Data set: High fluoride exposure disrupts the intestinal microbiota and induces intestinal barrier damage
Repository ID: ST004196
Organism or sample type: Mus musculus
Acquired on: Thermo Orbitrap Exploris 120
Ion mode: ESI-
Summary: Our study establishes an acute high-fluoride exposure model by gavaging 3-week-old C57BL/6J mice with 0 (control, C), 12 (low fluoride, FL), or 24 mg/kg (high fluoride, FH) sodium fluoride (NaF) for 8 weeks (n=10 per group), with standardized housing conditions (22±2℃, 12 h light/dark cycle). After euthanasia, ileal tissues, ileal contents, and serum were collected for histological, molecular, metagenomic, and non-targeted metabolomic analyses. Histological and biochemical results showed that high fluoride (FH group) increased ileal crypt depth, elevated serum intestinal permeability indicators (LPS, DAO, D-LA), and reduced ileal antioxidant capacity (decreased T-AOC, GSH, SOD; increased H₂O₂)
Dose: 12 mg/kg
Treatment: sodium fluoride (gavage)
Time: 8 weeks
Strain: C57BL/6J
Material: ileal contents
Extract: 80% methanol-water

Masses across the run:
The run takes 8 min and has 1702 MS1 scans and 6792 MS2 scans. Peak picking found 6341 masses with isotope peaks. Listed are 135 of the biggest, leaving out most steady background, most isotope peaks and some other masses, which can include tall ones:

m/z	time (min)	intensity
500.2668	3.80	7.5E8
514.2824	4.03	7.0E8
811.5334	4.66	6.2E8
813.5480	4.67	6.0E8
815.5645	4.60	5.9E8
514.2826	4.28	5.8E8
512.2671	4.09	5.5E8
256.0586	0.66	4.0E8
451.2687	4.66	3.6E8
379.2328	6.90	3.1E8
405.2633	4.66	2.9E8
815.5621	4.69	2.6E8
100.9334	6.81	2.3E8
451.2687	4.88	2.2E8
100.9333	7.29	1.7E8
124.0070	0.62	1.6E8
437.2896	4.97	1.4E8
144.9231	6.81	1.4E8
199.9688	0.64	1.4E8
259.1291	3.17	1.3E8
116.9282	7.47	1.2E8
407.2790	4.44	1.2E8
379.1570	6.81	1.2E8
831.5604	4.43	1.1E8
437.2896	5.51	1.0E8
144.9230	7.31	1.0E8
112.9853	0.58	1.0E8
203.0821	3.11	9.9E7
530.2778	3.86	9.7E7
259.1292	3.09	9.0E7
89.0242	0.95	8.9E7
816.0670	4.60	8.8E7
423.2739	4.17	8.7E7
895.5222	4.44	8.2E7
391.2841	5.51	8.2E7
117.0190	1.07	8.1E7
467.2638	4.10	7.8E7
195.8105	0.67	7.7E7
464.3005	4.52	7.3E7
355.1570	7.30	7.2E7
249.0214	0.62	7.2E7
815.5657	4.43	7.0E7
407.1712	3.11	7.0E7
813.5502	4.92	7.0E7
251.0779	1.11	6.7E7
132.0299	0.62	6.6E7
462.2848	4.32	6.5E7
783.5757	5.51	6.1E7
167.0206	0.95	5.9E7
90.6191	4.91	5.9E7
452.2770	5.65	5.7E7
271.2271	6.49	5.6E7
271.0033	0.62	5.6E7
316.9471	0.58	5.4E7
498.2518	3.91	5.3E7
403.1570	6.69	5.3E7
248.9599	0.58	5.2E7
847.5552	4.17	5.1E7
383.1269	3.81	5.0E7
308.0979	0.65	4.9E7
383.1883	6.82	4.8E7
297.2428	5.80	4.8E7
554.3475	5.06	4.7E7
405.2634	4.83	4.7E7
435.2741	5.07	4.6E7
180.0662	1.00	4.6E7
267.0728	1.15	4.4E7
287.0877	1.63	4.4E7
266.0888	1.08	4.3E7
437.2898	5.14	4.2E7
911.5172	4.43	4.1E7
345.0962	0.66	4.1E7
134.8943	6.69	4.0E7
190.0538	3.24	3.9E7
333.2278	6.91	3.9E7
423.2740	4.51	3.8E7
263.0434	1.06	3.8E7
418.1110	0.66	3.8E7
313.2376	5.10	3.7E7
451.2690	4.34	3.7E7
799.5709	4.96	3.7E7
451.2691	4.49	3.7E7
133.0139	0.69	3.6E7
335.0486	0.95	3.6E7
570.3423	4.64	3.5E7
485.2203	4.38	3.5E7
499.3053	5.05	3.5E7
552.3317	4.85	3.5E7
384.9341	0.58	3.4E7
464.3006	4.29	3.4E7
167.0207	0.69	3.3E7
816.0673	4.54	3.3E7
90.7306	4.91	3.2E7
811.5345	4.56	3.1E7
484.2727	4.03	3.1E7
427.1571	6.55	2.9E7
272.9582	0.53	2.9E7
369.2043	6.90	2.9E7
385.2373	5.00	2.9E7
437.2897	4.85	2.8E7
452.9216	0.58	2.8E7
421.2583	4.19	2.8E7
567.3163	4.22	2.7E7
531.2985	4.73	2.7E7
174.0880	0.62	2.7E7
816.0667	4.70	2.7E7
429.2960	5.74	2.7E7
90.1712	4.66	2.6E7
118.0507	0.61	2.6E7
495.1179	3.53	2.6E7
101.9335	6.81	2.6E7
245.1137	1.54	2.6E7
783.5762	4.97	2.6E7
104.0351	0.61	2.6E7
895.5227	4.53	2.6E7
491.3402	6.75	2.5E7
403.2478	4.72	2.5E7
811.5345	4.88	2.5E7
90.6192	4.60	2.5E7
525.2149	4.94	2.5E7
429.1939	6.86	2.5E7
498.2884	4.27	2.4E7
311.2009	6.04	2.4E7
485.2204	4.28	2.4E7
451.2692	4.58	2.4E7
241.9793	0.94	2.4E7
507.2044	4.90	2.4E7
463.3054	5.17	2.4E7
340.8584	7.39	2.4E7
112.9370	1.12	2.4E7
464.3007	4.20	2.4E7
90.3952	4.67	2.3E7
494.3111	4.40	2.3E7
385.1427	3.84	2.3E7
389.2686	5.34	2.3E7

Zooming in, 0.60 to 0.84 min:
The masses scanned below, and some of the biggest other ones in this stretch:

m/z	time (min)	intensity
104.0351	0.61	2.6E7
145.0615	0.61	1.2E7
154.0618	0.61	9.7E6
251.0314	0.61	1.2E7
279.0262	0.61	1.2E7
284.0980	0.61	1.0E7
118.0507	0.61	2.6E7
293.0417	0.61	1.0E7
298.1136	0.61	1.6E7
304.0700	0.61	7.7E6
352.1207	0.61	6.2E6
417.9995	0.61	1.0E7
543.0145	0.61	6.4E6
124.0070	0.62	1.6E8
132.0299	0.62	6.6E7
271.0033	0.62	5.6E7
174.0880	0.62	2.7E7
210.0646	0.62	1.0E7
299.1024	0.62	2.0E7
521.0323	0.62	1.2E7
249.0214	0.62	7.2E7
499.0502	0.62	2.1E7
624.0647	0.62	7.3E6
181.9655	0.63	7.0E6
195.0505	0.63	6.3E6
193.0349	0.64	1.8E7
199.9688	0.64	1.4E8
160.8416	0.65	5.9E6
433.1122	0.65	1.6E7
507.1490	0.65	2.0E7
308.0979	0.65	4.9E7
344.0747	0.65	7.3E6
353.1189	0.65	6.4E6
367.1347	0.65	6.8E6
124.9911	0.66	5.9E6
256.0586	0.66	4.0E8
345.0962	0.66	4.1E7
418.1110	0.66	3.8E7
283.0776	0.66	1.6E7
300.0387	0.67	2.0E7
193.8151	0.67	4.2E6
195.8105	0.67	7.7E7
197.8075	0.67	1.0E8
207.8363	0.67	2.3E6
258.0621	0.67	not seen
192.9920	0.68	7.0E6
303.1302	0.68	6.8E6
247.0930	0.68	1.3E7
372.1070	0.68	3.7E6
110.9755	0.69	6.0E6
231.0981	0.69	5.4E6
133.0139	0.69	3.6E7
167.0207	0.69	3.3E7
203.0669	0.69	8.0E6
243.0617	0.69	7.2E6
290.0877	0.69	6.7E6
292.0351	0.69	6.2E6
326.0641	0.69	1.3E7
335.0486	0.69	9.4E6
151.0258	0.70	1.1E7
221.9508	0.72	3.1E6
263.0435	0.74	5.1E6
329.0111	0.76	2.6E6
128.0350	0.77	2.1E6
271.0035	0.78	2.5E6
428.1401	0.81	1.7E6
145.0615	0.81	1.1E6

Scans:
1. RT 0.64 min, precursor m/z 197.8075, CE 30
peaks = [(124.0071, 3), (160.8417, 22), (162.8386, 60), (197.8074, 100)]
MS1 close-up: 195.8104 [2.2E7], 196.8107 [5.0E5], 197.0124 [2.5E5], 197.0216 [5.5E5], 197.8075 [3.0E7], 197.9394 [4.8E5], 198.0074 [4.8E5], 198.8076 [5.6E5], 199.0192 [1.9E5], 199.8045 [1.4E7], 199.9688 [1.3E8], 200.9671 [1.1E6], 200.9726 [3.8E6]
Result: Likely inorganic or metal-containing ion. Estimated probability 0.65.

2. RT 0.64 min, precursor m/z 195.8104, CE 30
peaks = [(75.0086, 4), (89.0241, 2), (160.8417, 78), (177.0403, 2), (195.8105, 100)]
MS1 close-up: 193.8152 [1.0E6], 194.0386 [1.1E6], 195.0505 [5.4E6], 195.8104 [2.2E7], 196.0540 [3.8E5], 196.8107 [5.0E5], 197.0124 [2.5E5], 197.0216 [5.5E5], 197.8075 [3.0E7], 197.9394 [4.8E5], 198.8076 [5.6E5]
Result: Likely inorganic or metal-containing ion. A better scan would help confirm this. Estimated probability 0.78.

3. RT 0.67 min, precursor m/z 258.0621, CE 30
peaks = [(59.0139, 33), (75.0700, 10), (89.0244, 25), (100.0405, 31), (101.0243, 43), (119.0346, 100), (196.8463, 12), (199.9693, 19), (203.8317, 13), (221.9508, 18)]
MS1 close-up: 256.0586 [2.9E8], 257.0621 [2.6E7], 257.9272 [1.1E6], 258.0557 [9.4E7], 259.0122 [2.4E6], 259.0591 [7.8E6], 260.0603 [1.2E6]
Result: Candidate ion formulas, none certain: C10H12NO7-, score 0.45. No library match.

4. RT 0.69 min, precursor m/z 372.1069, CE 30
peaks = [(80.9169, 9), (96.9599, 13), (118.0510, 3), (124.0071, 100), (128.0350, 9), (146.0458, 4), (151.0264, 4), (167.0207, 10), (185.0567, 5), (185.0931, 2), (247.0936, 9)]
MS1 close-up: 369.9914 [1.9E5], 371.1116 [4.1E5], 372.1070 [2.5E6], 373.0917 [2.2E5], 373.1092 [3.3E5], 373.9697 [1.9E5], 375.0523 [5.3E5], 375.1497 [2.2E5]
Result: No confident formula. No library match.

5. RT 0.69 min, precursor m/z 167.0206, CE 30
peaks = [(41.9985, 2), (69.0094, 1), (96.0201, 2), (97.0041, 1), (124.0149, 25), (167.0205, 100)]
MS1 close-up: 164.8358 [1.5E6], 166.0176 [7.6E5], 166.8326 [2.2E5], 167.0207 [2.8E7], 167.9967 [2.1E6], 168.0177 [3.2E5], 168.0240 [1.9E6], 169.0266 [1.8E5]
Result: The ion is C5H3N4O3-. Estimated probability 1.00. Likely class: Imidazopyrimidines.
Peak assignments: 41.9985 CNO-; 96.0201 C3H2N3O- loss of C2HNO2; 124.0149 C4H2N3O2- loss of HNCO; 167.0205 C5H3N4O3- precursor

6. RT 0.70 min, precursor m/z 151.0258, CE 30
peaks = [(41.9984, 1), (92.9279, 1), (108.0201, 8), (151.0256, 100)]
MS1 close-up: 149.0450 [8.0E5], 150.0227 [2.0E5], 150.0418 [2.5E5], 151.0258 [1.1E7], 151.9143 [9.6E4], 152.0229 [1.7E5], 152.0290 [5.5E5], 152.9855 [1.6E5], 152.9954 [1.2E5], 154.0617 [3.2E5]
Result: The ion is C5H3N4O2-. Estimated probability 1.00.
Peak assignments: 41.9984 CNO-; 108.0201 C4H2N3O- loss of HNCO; 151.0256 C5H3N4O2- precursor

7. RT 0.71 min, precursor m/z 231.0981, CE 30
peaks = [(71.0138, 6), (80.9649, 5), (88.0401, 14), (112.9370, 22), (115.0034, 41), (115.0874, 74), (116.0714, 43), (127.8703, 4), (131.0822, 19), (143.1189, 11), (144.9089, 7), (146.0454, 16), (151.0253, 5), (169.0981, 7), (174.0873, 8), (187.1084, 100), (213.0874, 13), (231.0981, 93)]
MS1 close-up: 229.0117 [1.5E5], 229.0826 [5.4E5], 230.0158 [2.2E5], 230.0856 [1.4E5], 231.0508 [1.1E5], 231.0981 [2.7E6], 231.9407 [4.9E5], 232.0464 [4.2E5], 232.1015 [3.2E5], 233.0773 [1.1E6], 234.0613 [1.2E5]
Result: The ion is C9H15N2O5-. Estimated probability 1.00. Likely class: Carboxylic acids and derivatives.
Peak assignments: 71.0138 C3H3O2-; 88.0401 C3H6NO2-; 115.0034 C4H3O4-; 115.0874 C5H11N2O-; 116.0714 C5H10NO2-; 131.0822 C5H11N2O2-; 143.1189 C7H15N2O- loss of C2O4; 146.0454 C5H8NO4- loss of C4H7NO; 169.0981 C8H13N2O2- loss of CH2O3; 187.1084 C8H15N2O3- loss of CO2; 213.0874 C9H13N2O4- loss of H2O; 231.0981 C9H15N2O5- precursor

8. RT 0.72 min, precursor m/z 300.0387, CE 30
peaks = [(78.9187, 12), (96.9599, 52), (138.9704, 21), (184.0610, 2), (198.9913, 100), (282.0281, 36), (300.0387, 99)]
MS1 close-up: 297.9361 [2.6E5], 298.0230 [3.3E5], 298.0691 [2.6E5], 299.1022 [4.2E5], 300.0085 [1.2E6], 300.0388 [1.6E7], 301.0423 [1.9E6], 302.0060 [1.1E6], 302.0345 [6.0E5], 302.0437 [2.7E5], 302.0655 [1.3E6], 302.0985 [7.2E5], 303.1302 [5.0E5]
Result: The ion is C8H14NO9S-. Estimated probability 0.99. Likely class: Organooxygen compounds.
Peak assignments: 96.9599 HO4S-; 138.9704 C2H3O5S-; 198.9913 C4H7O7S-; 282.0281 C8H12NO8S- loss of H2O; 300.0387 C8H14NO9S- precursor

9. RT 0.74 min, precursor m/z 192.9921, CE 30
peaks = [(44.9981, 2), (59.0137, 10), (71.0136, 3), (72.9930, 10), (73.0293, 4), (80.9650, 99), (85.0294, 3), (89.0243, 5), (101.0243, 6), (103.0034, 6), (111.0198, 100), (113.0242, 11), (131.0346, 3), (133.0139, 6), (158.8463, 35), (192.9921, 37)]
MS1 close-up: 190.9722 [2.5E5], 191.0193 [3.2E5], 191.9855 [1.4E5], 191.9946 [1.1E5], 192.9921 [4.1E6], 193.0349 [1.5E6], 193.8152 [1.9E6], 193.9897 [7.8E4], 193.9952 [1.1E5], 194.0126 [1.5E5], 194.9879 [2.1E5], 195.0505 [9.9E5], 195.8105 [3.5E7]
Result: The ion is C4H5N2O5S-. Estimated probability 1.00.
Peak assignments: 59.0137 C2H3O2-; 72.9930 C2HO3-; 80.9650 HO3S-; 89.0243 C3H5O3-; 101.0243 C4H5O3- loss of N2O2S; 103.0034 C3H3O4- loss of CH2N2OS; 111.0198 C4H3N2O2- loss of H2O3S; 133.0139 C4H5O5- loss of N2S; 192.9921 C4H5N2O5S- precursor

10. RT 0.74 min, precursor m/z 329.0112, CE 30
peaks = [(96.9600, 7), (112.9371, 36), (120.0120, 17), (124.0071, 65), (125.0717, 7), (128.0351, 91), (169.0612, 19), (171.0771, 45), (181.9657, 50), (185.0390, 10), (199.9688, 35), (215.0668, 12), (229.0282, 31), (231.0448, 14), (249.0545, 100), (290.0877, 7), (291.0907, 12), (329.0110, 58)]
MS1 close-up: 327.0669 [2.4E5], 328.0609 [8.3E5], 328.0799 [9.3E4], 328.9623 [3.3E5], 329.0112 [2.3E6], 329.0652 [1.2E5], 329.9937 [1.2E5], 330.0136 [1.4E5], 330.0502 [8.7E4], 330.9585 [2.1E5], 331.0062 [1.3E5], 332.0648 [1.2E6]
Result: Likely formula C8H14N2O8S2 ([M-H]-, ion C8H13N2O8S2-). Estimated probability 0.99. Likely class: Carboxylic acids and derivatives.
Structure candidates for C8H14N2O8S2 [M-H]-, most likely first: NC(CCC(=O)NC(CSS(=O)(=O)O)C(=O)O)C(=O)O (in silico) 0.22; NC(CSS(=O)(=O)O)C(=O)NC(CCC(=O)O)C(=O)O 0.03; none of these 0.75
Peak assignments: 96.9600 HO4S-; 112.9371 HO3S2-; 120.0120 C3H6NO2S-; 124.0071 C2H6NO3S-; 125.0717 C6H9N2O-; 128.0351 C5H6NO3-; 169.0612 C7H9N2O3-; 171.0771 C7H11N2O3-; 185.0390 C7H9N2O2S-; 199.9688 C3H6NO5S2-; 215.0668 C8H11N2O5-; 229.0282 C8H9N2O4S-; 231.0448 C8H11N2O4S- loss of H2O4S; 249.0545 C8H13N2O5S- loss of SO3; 329.0110 C8H13N2O8S2- precursor

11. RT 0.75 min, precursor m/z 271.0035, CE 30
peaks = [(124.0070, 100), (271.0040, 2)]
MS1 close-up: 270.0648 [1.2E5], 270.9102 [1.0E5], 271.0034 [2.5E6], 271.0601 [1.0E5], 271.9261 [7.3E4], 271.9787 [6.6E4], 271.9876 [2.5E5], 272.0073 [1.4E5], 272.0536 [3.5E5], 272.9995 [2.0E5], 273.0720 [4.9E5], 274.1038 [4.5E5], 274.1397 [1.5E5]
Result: Tentative composition C4H12N2NaO6S2-. This ion alone may not settle the call. Estimated probability 0.87.
Peak assignments: 124.0070 C2H6NO3S-; 271.0040 C4H12N2NaO6S2- precursor

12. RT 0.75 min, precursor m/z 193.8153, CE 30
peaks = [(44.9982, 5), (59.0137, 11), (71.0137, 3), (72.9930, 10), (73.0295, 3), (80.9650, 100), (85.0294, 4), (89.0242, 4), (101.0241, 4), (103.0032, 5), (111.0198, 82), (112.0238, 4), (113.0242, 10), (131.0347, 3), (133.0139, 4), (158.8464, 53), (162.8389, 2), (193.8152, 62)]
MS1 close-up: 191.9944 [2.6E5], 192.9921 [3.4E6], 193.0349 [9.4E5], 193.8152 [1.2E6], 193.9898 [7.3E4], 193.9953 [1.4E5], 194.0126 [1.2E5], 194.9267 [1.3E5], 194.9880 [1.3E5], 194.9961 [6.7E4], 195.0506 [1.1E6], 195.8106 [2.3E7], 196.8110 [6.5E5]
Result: No confident formula. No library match. The spectrum may be mixed.

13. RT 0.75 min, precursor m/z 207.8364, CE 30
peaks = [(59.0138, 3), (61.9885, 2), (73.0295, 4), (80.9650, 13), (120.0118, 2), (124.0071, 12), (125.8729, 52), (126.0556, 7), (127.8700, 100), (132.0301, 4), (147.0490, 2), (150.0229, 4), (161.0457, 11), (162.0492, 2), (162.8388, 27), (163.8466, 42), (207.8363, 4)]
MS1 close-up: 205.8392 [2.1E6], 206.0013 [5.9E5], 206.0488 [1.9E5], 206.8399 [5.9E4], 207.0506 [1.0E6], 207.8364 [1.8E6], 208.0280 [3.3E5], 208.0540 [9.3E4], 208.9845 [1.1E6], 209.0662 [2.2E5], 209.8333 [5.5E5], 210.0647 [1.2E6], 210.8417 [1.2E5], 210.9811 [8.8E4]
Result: Likely inorganic or metal-containing ion. Estimated probability 0.80.

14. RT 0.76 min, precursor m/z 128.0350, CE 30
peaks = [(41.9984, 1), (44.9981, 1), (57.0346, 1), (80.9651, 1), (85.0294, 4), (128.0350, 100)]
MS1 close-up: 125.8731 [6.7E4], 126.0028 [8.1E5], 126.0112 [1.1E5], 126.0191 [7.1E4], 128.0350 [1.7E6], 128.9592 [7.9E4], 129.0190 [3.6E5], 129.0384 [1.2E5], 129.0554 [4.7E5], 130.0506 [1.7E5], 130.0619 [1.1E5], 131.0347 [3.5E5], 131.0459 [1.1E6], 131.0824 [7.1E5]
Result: Comes out with scan 10, whose fragments include this mass, so it may be a piece formed before the scan. Without that clue: The ion is C5H6NO3-. Estimated probability 1.00.
Peak assignments: 41.9984 CNO- loss of C4H6O2; 44.9981 CHO2- loss of C4H5NO; 57.0346 C3H5O- loss of C2HNO2; 85.0294 C4H5O2- loss of HNCO; 128.0350 C5H6NO3- precursor

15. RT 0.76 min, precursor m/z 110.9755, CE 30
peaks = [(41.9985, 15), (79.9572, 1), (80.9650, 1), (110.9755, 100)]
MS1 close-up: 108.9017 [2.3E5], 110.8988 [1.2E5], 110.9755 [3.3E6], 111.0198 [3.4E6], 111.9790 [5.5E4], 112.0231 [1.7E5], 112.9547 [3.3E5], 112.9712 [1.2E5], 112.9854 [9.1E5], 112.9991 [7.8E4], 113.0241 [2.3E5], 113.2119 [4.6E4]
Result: The ion is CH3O4S-. The spectrum may be mixed.

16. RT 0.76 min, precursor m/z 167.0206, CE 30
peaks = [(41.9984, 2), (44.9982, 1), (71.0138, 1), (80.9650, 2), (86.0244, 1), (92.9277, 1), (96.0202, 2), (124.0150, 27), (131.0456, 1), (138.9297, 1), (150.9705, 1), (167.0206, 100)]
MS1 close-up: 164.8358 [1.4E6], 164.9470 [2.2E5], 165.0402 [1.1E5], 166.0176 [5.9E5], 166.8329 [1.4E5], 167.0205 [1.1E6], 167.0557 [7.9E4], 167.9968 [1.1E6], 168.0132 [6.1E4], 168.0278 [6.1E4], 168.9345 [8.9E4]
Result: C5H4N4O3, seen as [M-H]-; assigned to Uric acid, O=c1[nH]c(=O)c2[nH]c(O)nc2[nH]1. Estimated probability 0.92. Likely class: Imidazopyrimidines.
Structure candidates for C5H4N4O3 [M-H]-, most likely first: Uric acid, O=c1[nH]c(=O)c2[nH]c(O)nc2[nH]1 0.92; none of these 0.08
Peak assignments: 41.9984 CNO- cyanate; 96.0202 C3H2N3O- loss of C2HNO2; 124.0150 C4H2N3O2- loss of HNCO; 167.0206 C5H3N4O3- precursor

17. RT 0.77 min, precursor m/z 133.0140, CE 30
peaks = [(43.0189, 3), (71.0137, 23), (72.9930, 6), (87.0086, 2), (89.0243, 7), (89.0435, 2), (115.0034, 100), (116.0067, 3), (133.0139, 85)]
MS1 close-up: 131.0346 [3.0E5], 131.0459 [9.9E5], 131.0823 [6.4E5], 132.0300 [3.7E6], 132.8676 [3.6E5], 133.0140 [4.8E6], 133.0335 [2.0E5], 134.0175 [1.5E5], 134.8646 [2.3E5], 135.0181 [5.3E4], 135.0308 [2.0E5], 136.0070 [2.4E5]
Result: C4H6O5, seen as [M-H]-. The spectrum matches Malic acid, O=C(O)CC(O)C(=O)O (MSI level 2). (Organic acids and derivatives / Hydroxy acids and derivatives).
Peak assignments: 43.0189 C2H3O- loss of C2H2O4; 71.0137 C3H3O2- loss of CH2O3; 72.9930 C2HO3- loss of C2H4O2; 87.0086 C3H3O3- loss of CH2O2; 89.0243 C3H5O3- loss of CO2; 115.0034 C4H3O4- loss of H2O; 133.0139 C4H5O5- precursor

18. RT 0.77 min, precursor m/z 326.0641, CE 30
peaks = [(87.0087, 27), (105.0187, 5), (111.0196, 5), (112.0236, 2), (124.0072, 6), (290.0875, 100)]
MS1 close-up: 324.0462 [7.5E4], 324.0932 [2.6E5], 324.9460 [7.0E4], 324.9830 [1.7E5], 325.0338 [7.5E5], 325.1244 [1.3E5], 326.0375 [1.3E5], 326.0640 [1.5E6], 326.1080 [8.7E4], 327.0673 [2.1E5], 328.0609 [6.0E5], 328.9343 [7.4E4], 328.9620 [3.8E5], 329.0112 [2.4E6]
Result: Likely formula C11H17NO8 ([M+Cl]-, ion C11H17ClNO8-). Estimated probability 0.93.
Structure candidates for C11H17NO8 [M+Cl]-, most likely first: 5-N-Acetyl-2-deoxy-2,3-didehydro-neuraminic acid, CC(=O)NC1C(O)C=C(C(=O)O)OC1C(O)C(O)CO 0.47; N-acetyl-2,7-anhydro-alpha-neuraminic acid, CC(=O)NC1C(O)CC2(C(=O)O)OC(C(O)CO)C1O2 0.13; CC(=O)NC1C2CC(O)(C(=O)O)OC1C(O)C(CO)O2 0.07; CC(=O)NC1C(O)CC2(O)OC1C(C(O)CO)OC2=O 0.04; none of these 0.29
Peak assignments: 87.0087 C3H3O3-; 105.0187 C3H5O4-; 290.0875 C11H16NO8- loss of HCl

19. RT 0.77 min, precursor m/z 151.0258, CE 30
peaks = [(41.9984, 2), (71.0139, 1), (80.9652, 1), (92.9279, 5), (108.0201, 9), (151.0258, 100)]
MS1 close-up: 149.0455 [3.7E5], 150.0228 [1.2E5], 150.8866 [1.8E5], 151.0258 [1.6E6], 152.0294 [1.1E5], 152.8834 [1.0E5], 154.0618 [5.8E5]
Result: The ion is C5H3N4O2-. Estimated probability 1.00.
Peak assignments: 41.9984 CNO-; 108.0201 C4H2N3O- loss of HNCO; 151.0258 C5H3N4O2- precursor

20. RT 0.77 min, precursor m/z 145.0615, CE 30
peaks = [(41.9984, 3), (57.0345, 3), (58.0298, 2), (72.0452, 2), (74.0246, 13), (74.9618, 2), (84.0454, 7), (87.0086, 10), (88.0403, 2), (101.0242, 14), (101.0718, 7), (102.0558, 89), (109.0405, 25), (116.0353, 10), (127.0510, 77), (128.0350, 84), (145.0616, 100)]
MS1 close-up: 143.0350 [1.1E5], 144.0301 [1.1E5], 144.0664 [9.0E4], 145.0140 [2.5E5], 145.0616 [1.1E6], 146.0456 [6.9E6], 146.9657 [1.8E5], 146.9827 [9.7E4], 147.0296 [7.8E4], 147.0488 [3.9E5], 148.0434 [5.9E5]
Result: [M-H]- of C5H10N2O3, probably Glutamine, NC(=O)CCC(N)C(=O)O. Estimated probability 0.90. Likely class: Carboxylic acids and derivatives.
Structure candidates for C5H10N2O3 [M-H]-, most likely first: Glutamine, NC(=O)CCC(N)C(=O)O 0.90; none of these 0.10
Peak assignments: 74.0246 C2H4NO2- glycinate; 84.0454 C4H6NO- loss of CH3NO2; 87.0086 C3H3O3- loss of C2H6N2; 101.0242 C4H5O3- loss of CH4N2; 101.0718 C4H9N2O- loss of CO2; 102.0558 C4H8NO2- loss of HNCO; 109.0405 C5H5N2O- loss of 2 H2O; 116.0353 C4H6NO3- loss of CH3N; 127.0510 C5H7N2O2- loss of H2O; 128.0350 C5H6NO3- loss of NH3; 145.0616 C5H9N2O3- precursor

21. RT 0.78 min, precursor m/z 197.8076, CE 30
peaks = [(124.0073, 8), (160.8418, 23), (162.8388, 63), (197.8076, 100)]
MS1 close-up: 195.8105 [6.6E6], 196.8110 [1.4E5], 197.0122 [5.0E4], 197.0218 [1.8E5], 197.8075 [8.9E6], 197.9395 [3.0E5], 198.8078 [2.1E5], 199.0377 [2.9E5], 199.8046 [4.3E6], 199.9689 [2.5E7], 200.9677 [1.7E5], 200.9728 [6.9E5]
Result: Likely inorganic or metal-containing ion. Estimated probability 0.65.

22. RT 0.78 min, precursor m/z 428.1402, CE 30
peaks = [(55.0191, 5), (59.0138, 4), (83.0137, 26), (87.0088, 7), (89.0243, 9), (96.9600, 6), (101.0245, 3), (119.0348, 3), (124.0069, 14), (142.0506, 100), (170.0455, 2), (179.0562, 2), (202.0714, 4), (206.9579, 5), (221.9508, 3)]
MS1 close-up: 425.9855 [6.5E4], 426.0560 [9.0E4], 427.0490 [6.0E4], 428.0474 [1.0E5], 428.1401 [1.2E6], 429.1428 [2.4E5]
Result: [M+HCOO]- of C14H25NO11; a weak lead is Glycan Lacto-N-biose, CC(=O)NC1C(O)OC(CO)C(O)C1OC1OC(CO)C(O)C(O)C1O or something close to it. Estimated probability 0.54. Likely class: Organooxygen compounds.
Peak assignments: 55.0191 C3H3O-; 83.0137 C4H3O2-; 87.0088 C3H3O3-; 89.0243 C3H5O3-; 142.0506 C6H8NO3-

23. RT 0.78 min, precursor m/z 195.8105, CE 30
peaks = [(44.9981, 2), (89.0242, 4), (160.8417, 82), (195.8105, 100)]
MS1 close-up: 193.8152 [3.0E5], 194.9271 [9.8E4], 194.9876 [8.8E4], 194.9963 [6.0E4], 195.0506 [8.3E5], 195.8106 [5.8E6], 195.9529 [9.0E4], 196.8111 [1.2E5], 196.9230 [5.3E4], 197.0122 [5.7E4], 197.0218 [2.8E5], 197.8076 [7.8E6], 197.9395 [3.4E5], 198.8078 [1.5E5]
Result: Likely inorganic or metal-containing ion. A better scan would help confirm this. Estimated probability 0.76.

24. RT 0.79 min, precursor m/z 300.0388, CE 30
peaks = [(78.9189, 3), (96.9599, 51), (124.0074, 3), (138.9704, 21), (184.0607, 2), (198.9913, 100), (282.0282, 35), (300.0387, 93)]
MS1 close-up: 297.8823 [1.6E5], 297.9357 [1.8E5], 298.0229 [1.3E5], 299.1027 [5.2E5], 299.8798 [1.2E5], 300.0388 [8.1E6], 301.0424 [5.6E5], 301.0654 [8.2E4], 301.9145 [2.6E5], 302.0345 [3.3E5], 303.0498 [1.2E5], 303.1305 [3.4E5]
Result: The ion is C8H14NO9S-. Estimated probability 0.99. Likely class: Organooxygen compounds.
Peak assignments: 96.9599 HO4S-; 138.9704 C2H3O5S-; 198.9913 C4H7O7S-; 282.0282 C8H12NO8S- loss of H2O; 300.0387 C8H14NO9S- precursor

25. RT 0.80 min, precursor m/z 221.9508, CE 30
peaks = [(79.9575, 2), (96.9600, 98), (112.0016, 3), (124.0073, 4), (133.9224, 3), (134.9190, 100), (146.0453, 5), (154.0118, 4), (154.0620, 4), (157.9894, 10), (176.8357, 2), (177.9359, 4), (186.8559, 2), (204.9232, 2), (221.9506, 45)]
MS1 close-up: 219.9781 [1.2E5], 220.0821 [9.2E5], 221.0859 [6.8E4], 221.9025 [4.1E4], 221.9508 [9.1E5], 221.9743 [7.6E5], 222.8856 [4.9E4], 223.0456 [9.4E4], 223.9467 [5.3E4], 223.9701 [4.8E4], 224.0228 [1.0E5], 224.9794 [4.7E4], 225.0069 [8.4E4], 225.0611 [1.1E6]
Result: [M+Na-2H]- of C3H7NO5S2, probably Cysteine-S-sulfate, NC(CSS(=O)(=O)O)C(=O)O. Estimated probability 0.86. Likely class: Carboxylic acids and derivatives. This ion alone may not settle the call.
Peak assignments: 96.9600 HO4S-; 134.9190 NaO3S2- loss of C3H5NO2; 157.9894 C3H5NNaO3S- loss of O2S; 221.9506 C3H5NNaO5S2- precursor

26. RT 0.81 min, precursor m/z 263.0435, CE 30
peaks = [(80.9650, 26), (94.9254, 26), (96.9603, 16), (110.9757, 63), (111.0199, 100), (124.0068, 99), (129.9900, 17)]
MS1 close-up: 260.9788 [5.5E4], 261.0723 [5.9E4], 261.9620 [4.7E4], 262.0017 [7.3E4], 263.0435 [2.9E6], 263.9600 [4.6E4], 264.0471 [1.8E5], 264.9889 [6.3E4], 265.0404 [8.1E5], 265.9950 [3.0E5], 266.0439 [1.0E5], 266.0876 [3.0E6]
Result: Tentatively deoxyuridine, O=c1ccn(C2CC(O)C(CO)O2)c(=O)[nH]1 (C9H12N2O5, [M+Cl]-). Estimated probability 0.67. Likely class: Pyrimidine nucleosides.
Structure candidates for C9H12N2O5 [M+Cl]-, most likely first: deoxyuridine, O=c1ccn(C2CC(O)C(CO)O2)c(=O)[nH]1 0.67; 2-(hydroxymethyl)-5-(3-nitropyrrol-1-yl)oxolan-3-ol, O=[N+]([O-])c1ccn(C2CC(O)C(CO)O2)c1 0.05; CC1OC(n2ccc(=O)[nH]c2=O)C(O)C1O 0.04; O=c1ccn(C2OC(CO)C2CO)c(=O)[nH]1 0.03; none of these 0.21
Peak assignments: 110.9757 C4ClN2-; 111.0199 C4H3N2O2-; 129.9900 CH5ClNO4-

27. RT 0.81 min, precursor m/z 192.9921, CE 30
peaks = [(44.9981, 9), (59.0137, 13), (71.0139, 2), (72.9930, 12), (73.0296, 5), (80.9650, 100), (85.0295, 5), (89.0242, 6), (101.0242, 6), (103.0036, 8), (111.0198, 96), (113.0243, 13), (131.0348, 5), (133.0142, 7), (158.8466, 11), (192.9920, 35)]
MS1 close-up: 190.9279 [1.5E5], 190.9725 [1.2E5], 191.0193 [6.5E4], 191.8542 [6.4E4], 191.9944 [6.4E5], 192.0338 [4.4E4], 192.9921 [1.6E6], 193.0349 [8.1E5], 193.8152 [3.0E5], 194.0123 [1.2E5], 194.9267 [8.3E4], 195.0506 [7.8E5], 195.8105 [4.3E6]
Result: The ion is C4H5N2O5S-. Estimated probability 1.00.
Peak assignments: 44.9981 CHO2-; 59.0137 C2H3O2-; 72.9930 C2HO3-; 73.0296 C3H5O2-; 80.9650 HO3S-; 85.0295 C4H5O2-; 89.0242 C3H5O3-; 101.0242 C4H5O3- loss of N2O2S; 103.0036 C3H3O4- loss of CH2N2OS; 111.0198 C4H3N2O2- loss of H2O3S; 133.0142 C4H5O5- loss of N2S; 192.9920 C4H5N2O5S- precursor

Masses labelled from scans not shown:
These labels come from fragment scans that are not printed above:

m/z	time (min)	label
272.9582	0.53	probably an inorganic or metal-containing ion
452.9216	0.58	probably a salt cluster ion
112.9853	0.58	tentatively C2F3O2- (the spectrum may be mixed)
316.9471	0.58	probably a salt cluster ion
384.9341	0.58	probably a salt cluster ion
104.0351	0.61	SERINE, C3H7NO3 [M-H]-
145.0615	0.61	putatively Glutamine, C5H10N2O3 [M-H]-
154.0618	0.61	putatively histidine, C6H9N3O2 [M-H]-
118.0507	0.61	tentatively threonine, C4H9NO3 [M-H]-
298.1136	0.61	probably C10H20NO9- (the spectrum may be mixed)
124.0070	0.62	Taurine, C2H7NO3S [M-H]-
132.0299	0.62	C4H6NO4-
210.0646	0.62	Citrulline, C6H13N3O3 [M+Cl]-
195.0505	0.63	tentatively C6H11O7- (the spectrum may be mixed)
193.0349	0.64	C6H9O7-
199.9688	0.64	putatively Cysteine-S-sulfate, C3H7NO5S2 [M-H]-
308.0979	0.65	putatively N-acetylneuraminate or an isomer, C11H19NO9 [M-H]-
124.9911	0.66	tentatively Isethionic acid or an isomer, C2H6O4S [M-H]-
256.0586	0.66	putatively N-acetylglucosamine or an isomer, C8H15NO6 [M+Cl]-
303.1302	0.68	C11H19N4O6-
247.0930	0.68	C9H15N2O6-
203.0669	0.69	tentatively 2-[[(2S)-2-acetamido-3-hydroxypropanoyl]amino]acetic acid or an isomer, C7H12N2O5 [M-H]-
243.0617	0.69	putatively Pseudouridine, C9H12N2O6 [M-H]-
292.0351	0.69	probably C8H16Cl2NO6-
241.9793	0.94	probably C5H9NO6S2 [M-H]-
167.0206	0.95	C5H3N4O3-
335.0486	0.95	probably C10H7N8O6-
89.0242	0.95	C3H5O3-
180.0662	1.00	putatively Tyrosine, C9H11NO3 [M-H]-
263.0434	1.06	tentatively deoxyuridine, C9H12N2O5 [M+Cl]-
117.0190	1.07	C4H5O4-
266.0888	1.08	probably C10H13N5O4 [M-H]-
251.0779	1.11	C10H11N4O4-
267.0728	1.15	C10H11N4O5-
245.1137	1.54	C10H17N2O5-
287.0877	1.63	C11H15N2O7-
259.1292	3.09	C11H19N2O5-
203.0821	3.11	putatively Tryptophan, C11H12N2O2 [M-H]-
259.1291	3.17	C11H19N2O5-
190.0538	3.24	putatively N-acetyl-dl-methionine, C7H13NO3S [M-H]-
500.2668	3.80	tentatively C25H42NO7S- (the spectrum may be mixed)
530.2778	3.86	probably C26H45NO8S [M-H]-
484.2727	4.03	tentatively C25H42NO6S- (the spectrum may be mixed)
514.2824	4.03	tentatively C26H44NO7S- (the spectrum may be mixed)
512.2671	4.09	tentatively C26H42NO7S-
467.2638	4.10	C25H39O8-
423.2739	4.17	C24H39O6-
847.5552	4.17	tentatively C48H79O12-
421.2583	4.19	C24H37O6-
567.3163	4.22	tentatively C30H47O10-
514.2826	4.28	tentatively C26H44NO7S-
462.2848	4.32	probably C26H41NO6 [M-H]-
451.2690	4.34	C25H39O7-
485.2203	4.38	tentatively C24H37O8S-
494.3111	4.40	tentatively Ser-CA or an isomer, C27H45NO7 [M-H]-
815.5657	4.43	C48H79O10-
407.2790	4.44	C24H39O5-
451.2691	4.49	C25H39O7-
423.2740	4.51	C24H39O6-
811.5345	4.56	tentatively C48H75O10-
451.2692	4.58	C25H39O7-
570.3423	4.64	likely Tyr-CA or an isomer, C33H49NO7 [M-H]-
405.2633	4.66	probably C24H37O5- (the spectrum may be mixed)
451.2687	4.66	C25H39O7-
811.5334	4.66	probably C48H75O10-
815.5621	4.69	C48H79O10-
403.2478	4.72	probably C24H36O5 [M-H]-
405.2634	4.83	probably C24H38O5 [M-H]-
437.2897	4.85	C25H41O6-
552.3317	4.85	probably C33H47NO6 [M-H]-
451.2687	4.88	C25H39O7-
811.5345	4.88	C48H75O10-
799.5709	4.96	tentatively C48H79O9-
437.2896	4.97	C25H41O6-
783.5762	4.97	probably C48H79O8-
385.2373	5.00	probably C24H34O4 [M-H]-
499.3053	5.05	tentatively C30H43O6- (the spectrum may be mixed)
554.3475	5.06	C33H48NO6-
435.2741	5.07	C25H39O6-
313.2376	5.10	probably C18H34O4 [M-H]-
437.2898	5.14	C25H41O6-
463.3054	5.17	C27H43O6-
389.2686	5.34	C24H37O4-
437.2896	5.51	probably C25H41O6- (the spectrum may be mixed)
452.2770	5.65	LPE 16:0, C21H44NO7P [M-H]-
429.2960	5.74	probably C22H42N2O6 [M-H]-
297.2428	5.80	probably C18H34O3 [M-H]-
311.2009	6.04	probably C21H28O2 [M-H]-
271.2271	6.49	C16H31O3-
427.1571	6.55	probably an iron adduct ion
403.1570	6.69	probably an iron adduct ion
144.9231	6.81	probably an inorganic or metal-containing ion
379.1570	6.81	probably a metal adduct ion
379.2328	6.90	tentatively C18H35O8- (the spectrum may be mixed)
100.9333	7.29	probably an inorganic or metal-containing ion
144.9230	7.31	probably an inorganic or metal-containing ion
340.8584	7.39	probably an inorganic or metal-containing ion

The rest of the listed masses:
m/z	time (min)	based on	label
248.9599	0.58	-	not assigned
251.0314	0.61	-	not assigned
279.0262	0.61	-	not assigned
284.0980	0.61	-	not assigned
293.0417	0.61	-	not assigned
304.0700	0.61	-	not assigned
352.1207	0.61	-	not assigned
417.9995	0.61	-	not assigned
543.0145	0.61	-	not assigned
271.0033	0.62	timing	probably [2M+Na-2H]- of the molecule that gives 124.0070 (Taurine)
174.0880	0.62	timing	probably [M-H]- of the molecule that gives 210.0646 (Citrulline)
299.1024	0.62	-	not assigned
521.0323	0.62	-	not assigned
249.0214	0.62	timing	probably [2M-H]- of the molecule that gives 124.0070 (Taurine)
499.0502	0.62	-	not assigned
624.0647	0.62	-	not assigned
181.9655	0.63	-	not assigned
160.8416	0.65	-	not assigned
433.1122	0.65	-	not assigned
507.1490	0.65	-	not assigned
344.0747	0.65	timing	probably [M+Cl]- of the molecule that gives 308.0979 (putatively N-acetylneuraminate or an isomer)
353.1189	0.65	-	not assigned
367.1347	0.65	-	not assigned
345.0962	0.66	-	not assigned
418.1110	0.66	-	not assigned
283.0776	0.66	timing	probably [M+NO3]- of the molecule that gives 256.0586 (putatively N-acetylglucosamine or an isomer)
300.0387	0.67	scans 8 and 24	C8H14NO9S-
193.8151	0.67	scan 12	not assigned
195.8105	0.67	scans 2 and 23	probably an inorganic or metal-containing ion
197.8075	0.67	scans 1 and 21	probably an inorganic or metal-containing ion
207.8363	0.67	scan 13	probably an inorganic or metal-containing ion
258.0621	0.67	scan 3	not assigned
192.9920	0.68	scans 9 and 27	C4H5N2O5S-
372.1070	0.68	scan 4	not assigned
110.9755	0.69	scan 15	probably CH3O4S- (the spectrum may be mixed)
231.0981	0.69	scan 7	C9H15N2O5-
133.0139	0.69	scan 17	putatively Malic acid, C4H6O5 [M-H]-
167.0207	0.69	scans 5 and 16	Uric acid, C5H4N4O3 [M-H]-
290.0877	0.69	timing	probably [M-H]- of the molecule that gives 326.0641 (C11H17NO8)
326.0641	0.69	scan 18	probably C11H17NO8 [M+Cl]-
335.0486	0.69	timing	probably [2M-H]- of the molecule that gives 167.0207 (Uric acid)
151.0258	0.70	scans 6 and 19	C5H3N4O2-
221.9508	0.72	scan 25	likely Cysteine-S-sulfate, C3H7NO5S2 [M+Na-2H]-
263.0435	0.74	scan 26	tentatively deoxyuridine, C9H12N2O5 [M+Cl]-
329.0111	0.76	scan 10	probably C8H14N2O8S2 [M-H]-
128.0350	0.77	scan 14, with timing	C5H6NO3-, probably an in-source fragment of the molecule that gives 329.0111 (C8H14N2O8S2)
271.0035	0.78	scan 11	tentatively C4H12N2NaO6S2-
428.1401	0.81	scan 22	tentatively Glycan Lacto-N-biose or an isomer, C14H25NO11 [M+HCOO]-
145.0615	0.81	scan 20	likely Glutamine, C5H10N2O3 [M-H]-
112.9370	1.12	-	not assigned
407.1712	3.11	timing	probably [2M-H]- of the molecule that gives 203.0821 (putatively Tryptophan)
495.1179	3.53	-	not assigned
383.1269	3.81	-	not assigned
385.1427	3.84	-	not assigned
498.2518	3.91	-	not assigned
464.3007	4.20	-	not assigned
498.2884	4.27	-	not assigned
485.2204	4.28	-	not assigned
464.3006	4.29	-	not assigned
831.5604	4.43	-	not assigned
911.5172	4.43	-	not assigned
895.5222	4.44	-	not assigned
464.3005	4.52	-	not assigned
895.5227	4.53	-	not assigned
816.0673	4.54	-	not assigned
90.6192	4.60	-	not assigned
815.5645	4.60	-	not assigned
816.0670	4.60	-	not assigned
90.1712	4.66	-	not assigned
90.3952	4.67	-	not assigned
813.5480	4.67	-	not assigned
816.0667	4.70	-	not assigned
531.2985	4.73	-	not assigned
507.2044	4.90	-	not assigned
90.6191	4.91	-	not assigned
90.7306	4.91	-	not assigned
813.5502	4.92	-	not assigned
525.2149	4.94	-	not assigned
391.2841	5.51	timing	probably [M-H]- of the molecule that gives 437.2896 (C24H40O4)
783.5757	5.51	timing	probably [2M-H]- of the molecule that gives 437.2896 (C24H40O4)
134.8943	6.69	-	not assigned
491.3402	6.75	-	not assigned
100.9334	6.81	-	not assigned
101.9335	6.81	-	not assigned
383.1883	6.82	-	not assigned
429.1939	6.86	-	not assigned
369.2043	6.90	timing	probably [M+Cl]- of the molecule that gives 379.2328 (tentatively C17H34O6)
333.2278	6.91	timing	probably [M-H]- of the molecule that gives 379.2328 (tentatively C17H34O6)
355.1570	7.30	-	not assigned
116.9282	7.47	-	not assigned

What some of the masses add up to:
- At 0.62 min, 3 masses probably come from one molecule, Taurine (C2H7NO3S): 124.0070 [M-H]-, 249.0214 [2M-H]- and 271.0033 [2M+Na-2H]-.
- At 0.62 min, 2 masses probably come from one molecule, Citrulline (C6H13N3O3): 210.0646 [M+Cl]- and 174.0880 [M-H]-.
- At 0.65 min, 2 masses probably come from one molecule, putatively N-acetylneuraminate or an isomer (C11H19NO9): 308.0979 [M-H]- and 344.0747 [M+Cl]-.
- At 0.66 min, 2 masses probably come from one molecule, putatively N-acetylglucosamine or an isomer (C8H15NO6): 256.0586 [M+Cl]- and 283.0776 [M+NO3]-.
- At 0.69 min, 2 masses probably come from one molecule, Uric acid (C5H4N4O3): 167.0207 [M-H]- and 335.0486 [2M-H]-.
- At 0.69 min, 2 masses probably come from one molecule, C11H17NO8: 326.0641 [M+Cl]- and 290.0877 [M-H]-.
- At 0.76 min, 2 masses probably come from one molecule, C8H14N2O8S2: 329.0111 [M-H]- and 128.0350 fragment.
- At 3.11 min, 2 masses probably come from one molecule, putatively Tryptophan (C11H12N2O2): 203.0821 [M-H]- and 407.1712 [2M-H]-.
- At 5.51 min, 3 masses probably come from one molecule, C24H40O4: 437.2896 [M+HCOO]-, 391.2841 [M-H]- and 783.5757 [2M-H]-.
- At 6.90 min, 3 masses probably come from one molecule, C17H34O6: 379.2328 [M+HCOO]-, 333.2278 [M-H]- and 369.2043 [M+Cl]-.